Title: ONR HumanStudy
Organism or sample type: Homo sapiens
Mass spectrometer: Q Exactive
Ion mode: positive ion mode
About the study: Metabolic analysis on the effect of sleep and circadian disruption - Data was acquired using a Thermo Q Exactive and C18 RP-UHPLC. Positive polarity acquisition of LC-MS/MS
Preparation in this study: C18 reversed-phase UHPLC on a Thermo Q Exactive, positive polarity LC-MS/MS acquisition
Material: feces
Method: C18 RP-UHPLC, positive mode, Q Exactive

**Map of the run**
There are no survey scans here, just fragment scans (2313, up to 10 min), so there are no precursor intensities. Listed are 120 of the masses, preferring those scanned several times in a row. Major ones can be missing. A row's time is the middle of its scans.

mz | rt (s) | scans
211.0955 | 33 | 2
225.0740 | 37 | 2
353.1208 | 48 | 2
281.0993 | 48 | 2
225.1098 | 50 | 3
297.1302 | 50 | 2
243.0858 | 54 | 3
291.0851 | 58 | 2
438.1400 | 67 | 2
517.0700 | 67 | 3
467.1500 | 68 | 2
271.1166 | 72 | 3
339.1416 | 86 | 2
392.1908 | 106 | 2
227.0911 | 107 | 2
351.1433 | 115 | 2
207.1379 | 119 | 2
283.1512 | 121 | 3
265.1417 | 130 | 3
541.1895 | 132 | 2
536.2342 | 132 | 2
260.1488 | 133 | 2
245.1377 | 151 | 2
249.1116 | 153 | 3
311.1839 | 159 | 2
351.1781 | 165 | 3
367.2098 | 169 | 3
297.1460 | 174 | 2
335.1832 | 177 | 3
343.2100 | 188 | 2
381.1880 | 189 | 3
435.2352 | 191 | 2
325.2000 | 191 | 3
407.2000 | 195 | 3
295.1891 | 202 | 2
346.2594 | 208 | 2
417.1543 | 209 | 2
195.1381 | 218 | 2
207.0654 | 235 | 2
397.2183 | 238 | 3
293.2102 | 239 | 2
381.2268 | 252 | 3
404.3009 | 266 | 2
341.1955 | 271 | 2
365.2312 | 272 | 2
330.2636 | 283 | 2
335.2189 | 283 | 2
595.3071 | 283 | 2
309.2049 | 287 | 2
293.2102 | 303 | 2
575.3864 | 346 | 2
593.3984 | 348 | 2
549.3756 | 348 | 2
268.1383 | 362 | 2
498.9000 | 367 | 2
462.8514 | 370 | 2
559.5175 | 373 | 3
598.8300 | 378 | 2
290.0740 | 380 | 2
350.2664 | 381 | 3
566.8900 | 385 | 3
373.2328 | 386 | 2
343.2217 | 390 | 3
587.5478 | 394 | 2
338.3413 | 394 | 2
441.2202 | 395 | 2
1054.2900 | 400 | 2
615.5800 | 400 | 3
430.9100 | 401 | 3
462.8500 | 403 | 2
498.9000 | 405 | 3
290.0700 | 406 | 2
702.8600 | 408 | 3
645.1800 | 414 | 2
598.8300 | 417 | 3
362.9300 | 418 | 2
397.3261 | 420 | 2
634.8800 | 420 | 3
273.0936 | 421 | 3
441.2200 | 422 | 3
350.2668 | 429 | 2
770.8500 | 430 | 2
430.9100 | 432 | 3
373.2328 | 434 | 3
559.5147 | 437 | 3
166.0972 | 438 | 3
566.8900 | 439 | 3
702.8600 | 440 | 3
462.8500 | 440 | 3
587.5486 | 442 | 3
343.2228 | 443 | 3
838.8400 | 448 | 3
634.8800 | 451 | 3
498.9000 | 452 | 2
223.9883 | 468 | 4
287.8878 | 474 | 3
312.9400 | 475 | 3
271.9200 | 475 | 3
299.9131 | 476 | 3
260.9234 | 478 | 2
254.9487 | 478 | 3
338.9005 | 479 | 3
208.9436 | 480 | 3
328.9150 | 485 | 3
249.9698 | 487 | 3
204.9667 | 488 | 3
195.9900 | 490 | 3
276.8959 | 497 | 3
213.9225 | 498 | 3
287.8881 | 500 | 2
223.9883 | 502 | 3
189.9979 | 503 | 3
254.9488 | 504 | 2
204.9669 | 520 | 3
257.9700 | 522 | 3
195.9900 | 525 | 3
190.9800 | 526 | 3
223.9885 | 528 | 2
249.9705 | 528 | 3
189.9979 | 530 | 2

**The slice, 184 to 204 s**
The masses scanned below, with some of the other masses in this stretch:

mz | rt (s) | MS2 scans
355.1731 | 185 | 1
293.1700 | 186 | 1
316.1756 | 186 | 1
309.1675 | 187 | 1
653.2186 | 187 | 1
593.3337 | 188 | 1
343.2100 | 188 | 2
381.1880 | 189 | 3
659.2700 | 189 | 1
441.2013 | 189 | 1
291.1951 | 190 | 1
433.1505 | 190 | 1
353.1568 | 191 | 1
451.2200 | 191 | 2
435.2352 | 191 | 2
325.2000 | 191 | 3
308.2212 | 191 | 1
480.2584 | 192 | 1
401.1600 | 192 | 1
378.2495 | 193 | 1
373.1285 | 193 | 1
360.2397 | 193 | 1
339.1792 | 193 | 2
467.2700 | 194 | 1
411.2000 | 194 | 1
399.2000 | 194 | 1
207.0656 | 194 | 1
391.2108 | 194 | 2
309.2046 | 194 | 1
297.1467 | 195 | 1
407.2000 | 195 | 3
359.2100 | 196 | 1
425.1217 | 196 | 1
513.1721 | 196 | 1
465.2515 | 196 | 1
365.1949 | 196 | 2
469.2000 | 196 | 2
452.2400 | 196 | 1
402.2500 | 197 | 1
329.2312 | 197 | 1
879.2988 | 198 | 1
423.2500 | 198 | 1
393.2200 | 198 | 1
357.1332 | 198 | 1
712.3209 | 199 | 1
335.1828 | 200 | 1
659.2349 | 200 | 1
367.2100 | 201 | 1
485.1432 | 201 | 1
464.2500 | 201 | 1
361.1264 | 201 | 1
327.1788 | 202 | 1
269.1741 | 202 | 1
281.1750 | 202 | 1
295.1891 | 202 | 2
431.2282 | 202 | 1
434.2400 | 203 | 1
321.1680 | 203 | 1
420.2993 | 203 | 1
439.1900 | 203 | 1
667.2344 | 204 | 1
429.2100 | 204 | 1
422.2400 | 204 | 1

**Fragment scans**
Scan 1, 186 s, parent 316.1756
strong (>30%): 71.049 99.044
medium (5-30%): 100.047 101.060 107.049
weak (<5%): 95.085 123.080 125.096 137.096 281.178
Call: Ion C15H26NO6+, likely [M+NH4]+ of C15H22O6; structure open.

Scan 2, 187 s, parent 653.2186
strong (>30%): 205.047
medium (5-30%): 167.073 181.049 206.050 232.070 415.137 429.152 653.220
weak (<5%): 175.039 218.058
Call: Ion C32H38NaO13+, likely [M+Na]+ of C32H38O13; structure open.

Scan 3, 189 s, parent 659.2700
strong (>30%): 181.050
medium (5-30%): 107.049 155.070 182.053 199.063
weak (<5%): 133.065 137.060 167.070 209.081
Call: The ion is C34H43O13+.

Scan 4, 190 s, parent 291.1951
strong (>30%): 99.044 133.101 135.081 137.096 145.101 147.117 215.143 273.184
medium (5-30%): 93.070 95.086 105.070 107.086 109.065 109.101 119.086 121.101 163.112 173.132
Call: The ion is C18H27O3+.

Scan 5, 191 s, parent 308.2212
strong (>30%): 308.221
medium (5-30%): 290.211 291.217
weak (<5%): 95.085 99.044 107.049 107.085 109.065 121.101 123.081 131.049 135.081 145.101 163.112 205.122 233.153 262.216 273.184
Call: The ion is C18H30NO3+.

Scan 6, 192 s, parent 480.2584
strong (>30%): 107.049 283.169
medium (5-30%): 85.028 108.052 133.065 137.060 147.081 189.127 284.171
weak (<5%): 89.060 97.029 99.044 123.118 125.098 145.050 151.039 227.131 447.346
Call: C25H34O8, [M+NH4]+: 2-[1,7-bis(4-hydroxyphenyl)heptan-3-yloxy]-6-(hydroxymethyl)oxane-3,4,5-triol or an isomer (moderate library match). OCC1OC(OC(CCCCc2ccc(O)cc2)CCc2ccc(O)cc2)C(O)C(O)C1O

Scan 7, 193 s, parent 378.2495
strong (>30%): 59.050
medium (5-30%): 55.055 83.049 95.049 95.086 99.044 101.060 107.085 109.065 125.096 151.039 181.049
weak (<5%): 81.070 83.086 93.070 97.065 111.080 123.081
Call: Ion C18H36NO7+, likely [M+NH4]+ of C18H32O7; structure open.

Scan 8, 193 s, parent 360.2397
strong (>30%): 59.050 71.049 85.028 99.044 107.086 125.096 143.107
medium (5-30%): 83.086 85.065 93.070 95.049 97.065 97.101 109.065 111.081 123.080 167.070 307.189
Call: Ion C18H34NO6+, likely [M+NH4]+ of C18H30O6; structure open.

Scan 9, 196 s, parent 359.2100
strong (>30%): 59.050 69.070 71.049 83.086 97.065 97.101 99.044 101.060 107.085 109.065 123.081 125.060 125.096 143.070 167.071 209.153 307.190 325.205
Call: Fragments with one fitting formula: 107.085 C8H11+, 97.101 C7H13+, 83.086 C6H11+, 69.070 C5H9+, 59.050 C3H7O+.

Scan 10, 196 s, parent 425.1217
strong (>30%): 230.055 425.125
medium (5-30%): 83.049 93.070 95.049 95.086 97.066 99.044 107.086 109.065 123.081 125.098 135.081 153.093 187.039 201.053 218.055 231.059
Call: Fragments with one fitting formula: 107.086 C8H11+, 97.066 C6H9O+, 95.086 C7H11+, 93.070 C7H9+.

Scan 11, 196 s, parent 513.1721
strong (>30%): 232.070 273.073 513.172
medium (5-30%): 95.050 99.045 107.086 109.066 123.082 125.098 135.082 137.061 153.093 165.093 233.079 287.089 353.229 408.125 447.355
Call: Reads as metal adduct ion.

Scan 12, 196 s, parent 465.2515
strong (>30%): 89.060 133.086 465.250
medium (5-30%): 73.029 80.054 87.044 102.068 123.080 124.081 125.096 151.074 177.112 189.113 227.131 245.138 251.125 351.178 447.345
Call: Fragments with one fitting formula: 89.060 C4H9O2+, 87.044 C4H7O2+, 73.029 C3H5O2+. Commonly read as 89.060 (polyethylene glycol unit), though other structures fit.

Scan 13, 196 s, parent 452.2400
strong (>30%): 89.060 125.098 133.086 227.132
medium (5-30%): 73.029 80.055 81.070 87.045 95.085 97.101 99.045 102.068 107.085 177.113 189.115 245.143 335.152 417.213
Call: Fragments with one fitting formula: 97.101 C7H13+, 95.085 C7H11+, 89.060 C4H9O2+, 81.070 C6H9+, 73.029 C3H5O2+. Commonly read as 89.060 (polyethylene glycol unit), though other structures fit.

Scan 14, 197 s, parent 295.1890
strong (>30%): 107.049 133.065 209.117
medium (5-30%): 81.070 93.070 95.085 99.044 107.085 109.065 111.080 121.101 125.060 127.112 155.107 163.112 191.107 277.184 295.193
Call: Ion C17H27O4+, likely [M+H]+ of C17H26O4; structure open.

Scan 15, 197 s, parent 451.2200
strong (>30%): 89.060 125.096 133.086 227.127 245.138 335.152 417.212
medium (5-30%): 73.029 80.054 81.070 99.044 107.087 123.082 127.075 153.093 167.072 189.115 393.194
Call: Fragments with one fitting formula: 107.087 C8H11+, 89.060 C4H9O2+, 81.070 C6H9+, 73.029 C3H5O2+. Commonly read as 89.060 (polyethylene glycol unit), though other structures fit.

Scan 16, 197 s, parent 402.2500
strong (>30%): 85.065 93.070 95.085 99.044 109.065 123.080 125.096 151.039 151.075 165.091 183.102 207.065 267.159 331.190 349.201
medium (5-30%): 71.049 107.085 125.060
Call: Ion C20H36NO7+, likely [M+NH4]+ of C20H32O7; structure open.

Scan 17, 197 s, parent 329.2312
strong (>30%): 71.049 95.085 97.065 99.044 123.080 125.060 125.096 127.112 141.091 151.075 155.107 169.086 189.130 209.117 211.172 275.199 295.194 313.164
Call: Losses from the precursor: 3 H2O to 275.199. Ion C18H33O5+, likely [M+H]+ of C18H32O5; structure open.

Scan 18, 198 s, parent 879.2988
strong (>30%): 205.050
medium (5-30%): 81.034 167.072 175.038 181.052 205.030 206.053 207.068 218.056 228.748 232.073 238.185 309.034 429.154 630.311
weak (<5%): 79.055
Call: Ion formula probably C43H52NaO18+.

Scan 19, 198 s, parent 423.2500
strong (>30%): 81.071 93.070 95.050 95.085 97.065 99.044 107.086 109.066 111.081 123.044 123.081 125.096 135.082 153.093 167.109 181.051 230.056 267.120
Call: Fragments with one fitting formula: 107.086 C8H11+, 95.085 C7H11+, 95.050 C6H7O+, 93.070 C7H9+, 81.071 C6H9+.

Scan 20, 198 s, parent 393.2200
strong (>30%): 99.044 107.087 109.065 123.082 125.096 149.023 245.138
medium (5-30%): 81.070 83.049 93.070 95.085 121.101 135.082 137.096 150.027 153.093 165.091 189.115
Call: Fragments with one fitting formula: 121.101 C9H13+, 107.087 C8H11+, 95.085 C7H11+, 93.070 C7H9+, 81.070 C6H9+.

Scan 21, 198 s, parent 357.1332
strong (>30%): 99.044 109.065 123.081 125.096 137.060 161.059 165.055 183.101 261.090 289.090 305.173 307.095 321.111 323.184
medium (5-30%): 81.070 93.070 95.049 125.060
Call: The ion is C20H21O6+.

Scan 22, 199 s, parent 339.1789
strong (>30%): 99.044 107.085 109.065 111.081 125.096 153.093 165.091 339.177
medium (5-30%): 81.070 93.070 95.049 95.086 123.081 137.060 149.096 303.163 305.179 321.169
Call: Losses from the precursor: H2O to 321.169. Ion formula probably C18H27O6+. This scan alone may not settle the call.

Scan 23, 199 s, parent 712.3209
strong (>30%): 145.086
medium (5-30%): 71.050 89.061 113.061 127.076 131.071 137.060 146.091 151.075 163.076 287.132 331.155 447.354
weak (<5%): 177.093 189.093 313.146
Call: Ion formula probably C34H50NO15+.

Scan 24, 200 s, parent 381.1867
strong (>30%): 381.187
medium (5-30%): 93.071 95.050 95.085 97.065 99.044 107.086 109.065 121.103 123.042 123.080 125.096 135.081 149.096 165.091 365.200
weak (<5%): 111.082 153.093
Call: Fragments with one fitting formula: 107.086 C8H11+, 97.065 C6H9O+, 95.085 C7H11+, 95.050 C6H7O+, 93.071 C7H9+.

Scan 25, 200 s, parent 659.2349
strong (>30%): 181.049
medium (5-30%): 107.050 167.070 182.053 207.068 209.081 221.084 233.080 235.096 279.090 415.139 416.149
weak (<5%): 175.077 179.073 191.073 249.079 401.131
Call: Ion C33H39O14+, likely [M+H]+ of C33H38O14; structure open. Class: Furanoid lignans.

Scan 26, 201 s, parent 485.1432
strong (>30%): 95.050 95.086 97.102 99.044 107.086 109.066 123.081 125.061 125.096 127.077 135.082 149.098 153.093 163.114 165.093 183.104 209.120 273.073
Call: Fragments with one fitting formula: 109.066 C7H9O+, 107.086 C8H11+, 97.102 C7H13+, 95.086 C7H11+, 95.050 C6H7O+.

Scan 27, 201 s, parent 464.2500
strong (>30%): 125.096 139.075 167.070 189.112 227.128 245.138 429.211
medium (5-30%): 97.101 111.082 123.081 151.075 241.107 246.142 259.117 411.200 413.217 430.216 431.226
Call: Losses from the precursor: H2O + NH3 to 429.211. Ion formula probably C21H38NO10+. This ion alone may not settle the call.

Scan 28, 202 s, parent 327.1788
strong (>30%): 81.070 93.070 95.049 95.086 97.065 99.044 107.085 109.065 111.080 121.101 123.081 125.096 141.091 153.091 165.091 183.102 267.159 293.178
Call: Losses from the precursor: C2H4O2 to 267.159. Ion C17H27O6+, likely [M+H]+ of C17H26O6; structure open.

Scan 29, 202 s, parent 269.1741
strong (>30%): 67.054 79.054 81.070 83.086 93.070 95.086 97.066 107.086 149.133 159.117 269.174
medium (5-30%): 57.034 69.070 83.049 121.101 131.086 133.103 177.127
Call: The ion is C15H25O4+.

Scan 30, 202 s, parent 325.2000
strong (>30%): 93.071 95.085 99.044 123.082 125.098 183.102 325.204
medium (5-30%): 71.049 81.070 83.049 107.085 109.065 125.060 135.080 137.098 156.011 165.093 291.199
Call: Ion C18H29O5+, likely [M+H]+ of C18H28O5; structure open.
Ranked candidates for C18H28O5 [M+H]+:
- Hymeglusin, CC(=CC(=O)O)C=C(C)CC(C)CCCCC1OC(=O)C1CO (9%)
- CC12CC3OCCCC3OC1CC1OC3CCCOC3CC1O2 (5%)
- other (86%)

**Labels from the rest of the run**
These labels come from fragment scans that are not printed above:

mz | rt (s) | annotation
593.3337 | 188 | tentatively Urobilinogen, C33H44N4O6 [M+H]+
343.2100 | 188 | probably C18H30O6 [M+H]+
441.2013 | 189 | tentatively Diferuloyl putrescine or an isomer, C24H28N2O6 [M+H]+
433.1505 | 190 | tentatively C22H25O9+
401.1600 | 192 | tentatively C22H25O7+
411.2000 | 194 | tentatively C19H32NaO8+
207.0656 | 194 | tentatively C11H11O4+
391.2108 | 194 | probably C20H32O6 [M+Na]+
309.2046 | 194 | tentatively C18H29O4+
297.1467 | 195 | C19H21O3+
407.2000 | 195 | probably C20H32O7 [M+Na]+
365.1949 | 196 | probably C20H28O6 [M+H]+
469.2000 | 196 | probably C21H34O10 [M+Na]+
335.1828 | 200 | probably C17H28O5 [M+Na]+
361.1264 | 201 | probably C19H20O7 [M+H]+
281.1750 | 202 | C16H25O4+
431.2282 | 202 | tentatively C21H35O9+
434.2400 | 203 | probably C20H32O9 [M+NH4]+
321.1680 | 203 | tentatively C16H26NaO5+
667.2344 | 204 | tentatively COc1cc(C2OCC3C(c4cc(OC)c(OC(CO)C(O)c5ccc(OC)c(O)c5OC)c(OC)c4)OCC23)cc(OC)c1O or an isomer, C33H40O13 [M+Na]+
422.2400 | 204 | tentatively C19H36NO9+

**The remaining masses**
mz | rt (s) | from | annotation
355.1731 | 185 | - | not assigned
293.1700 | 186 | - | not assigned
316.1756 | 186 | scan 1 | probably C15H22O6 [M+NH4]+
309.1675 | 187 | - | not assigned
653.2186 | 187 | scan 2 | probably C32H38O13 [M+Na]+
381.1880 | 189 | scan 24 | not assigned
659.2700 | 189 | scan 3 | C34H43O13+
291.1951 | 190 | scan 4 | C18H27O3+
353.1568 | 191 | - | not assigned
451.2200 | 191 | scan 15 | not assigned
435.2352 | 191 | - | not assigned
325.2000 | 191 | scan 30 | probably C18H28O5 [M+H]+
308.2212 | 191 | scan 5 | C18H30NO3+
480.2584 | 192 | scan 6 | tentatively 2-[1,7-bis(4-hydroxyphenyl)heptan-3-yloxy]-6-(hydroxymethyl)oxane-3,4,5-triol or an isomer, C25H34O8 [M+NH4]+
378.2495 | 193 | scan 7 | probably C18H32O7 [M+NH4]+
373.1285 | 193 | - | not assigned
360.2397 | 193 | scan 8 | probably C18H30O6 [M+NH4]+
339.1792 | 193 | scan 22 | tentatively C18H27O6+
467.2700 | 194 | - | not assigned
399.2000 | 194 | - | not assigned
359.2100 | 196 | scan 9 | not assigned
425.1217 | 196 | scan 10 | not assigned
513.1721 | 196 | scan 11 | probably a metal adduct ion
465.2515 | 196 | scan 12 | not assigned
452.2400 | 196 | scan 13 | not assigned
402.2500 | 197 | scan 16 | probably C20H32O7 [M+NH4]+
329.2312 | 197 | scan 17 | probably C18H32O5 [M+H]+
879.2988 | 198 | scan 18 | tentatively C43H52NaO18+
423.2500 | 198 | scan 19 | not assigned
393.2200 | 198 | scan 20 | not assigned
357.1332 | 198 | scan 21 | C20H21O6+
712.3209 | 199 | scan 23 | tentatively C34H50NO15+
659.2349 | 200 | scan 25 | probably C33H38O14 [M+H]+
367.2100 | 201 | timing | probably [M+H-H2O]+ of the molecule that gives 402.2500 (C20H32O7)
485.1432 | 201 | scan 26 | not assigned
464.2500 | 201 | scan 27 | tentatively C21H38NO10+
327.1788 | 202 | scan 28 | probably C17H26O6 [M+H]+
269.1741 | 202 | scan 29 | C15H25O4+
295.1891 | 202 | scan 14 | probably C17H26O4 [M+H]+
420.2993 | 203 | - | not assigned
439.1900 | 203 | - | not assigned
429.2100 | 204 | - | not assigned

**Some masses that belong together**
- At 197 s, 2 masses probably come from one molecule, C20H32O7: 402.2500 [M+NH4]+ and 367.2100 [M+H-H2O]+.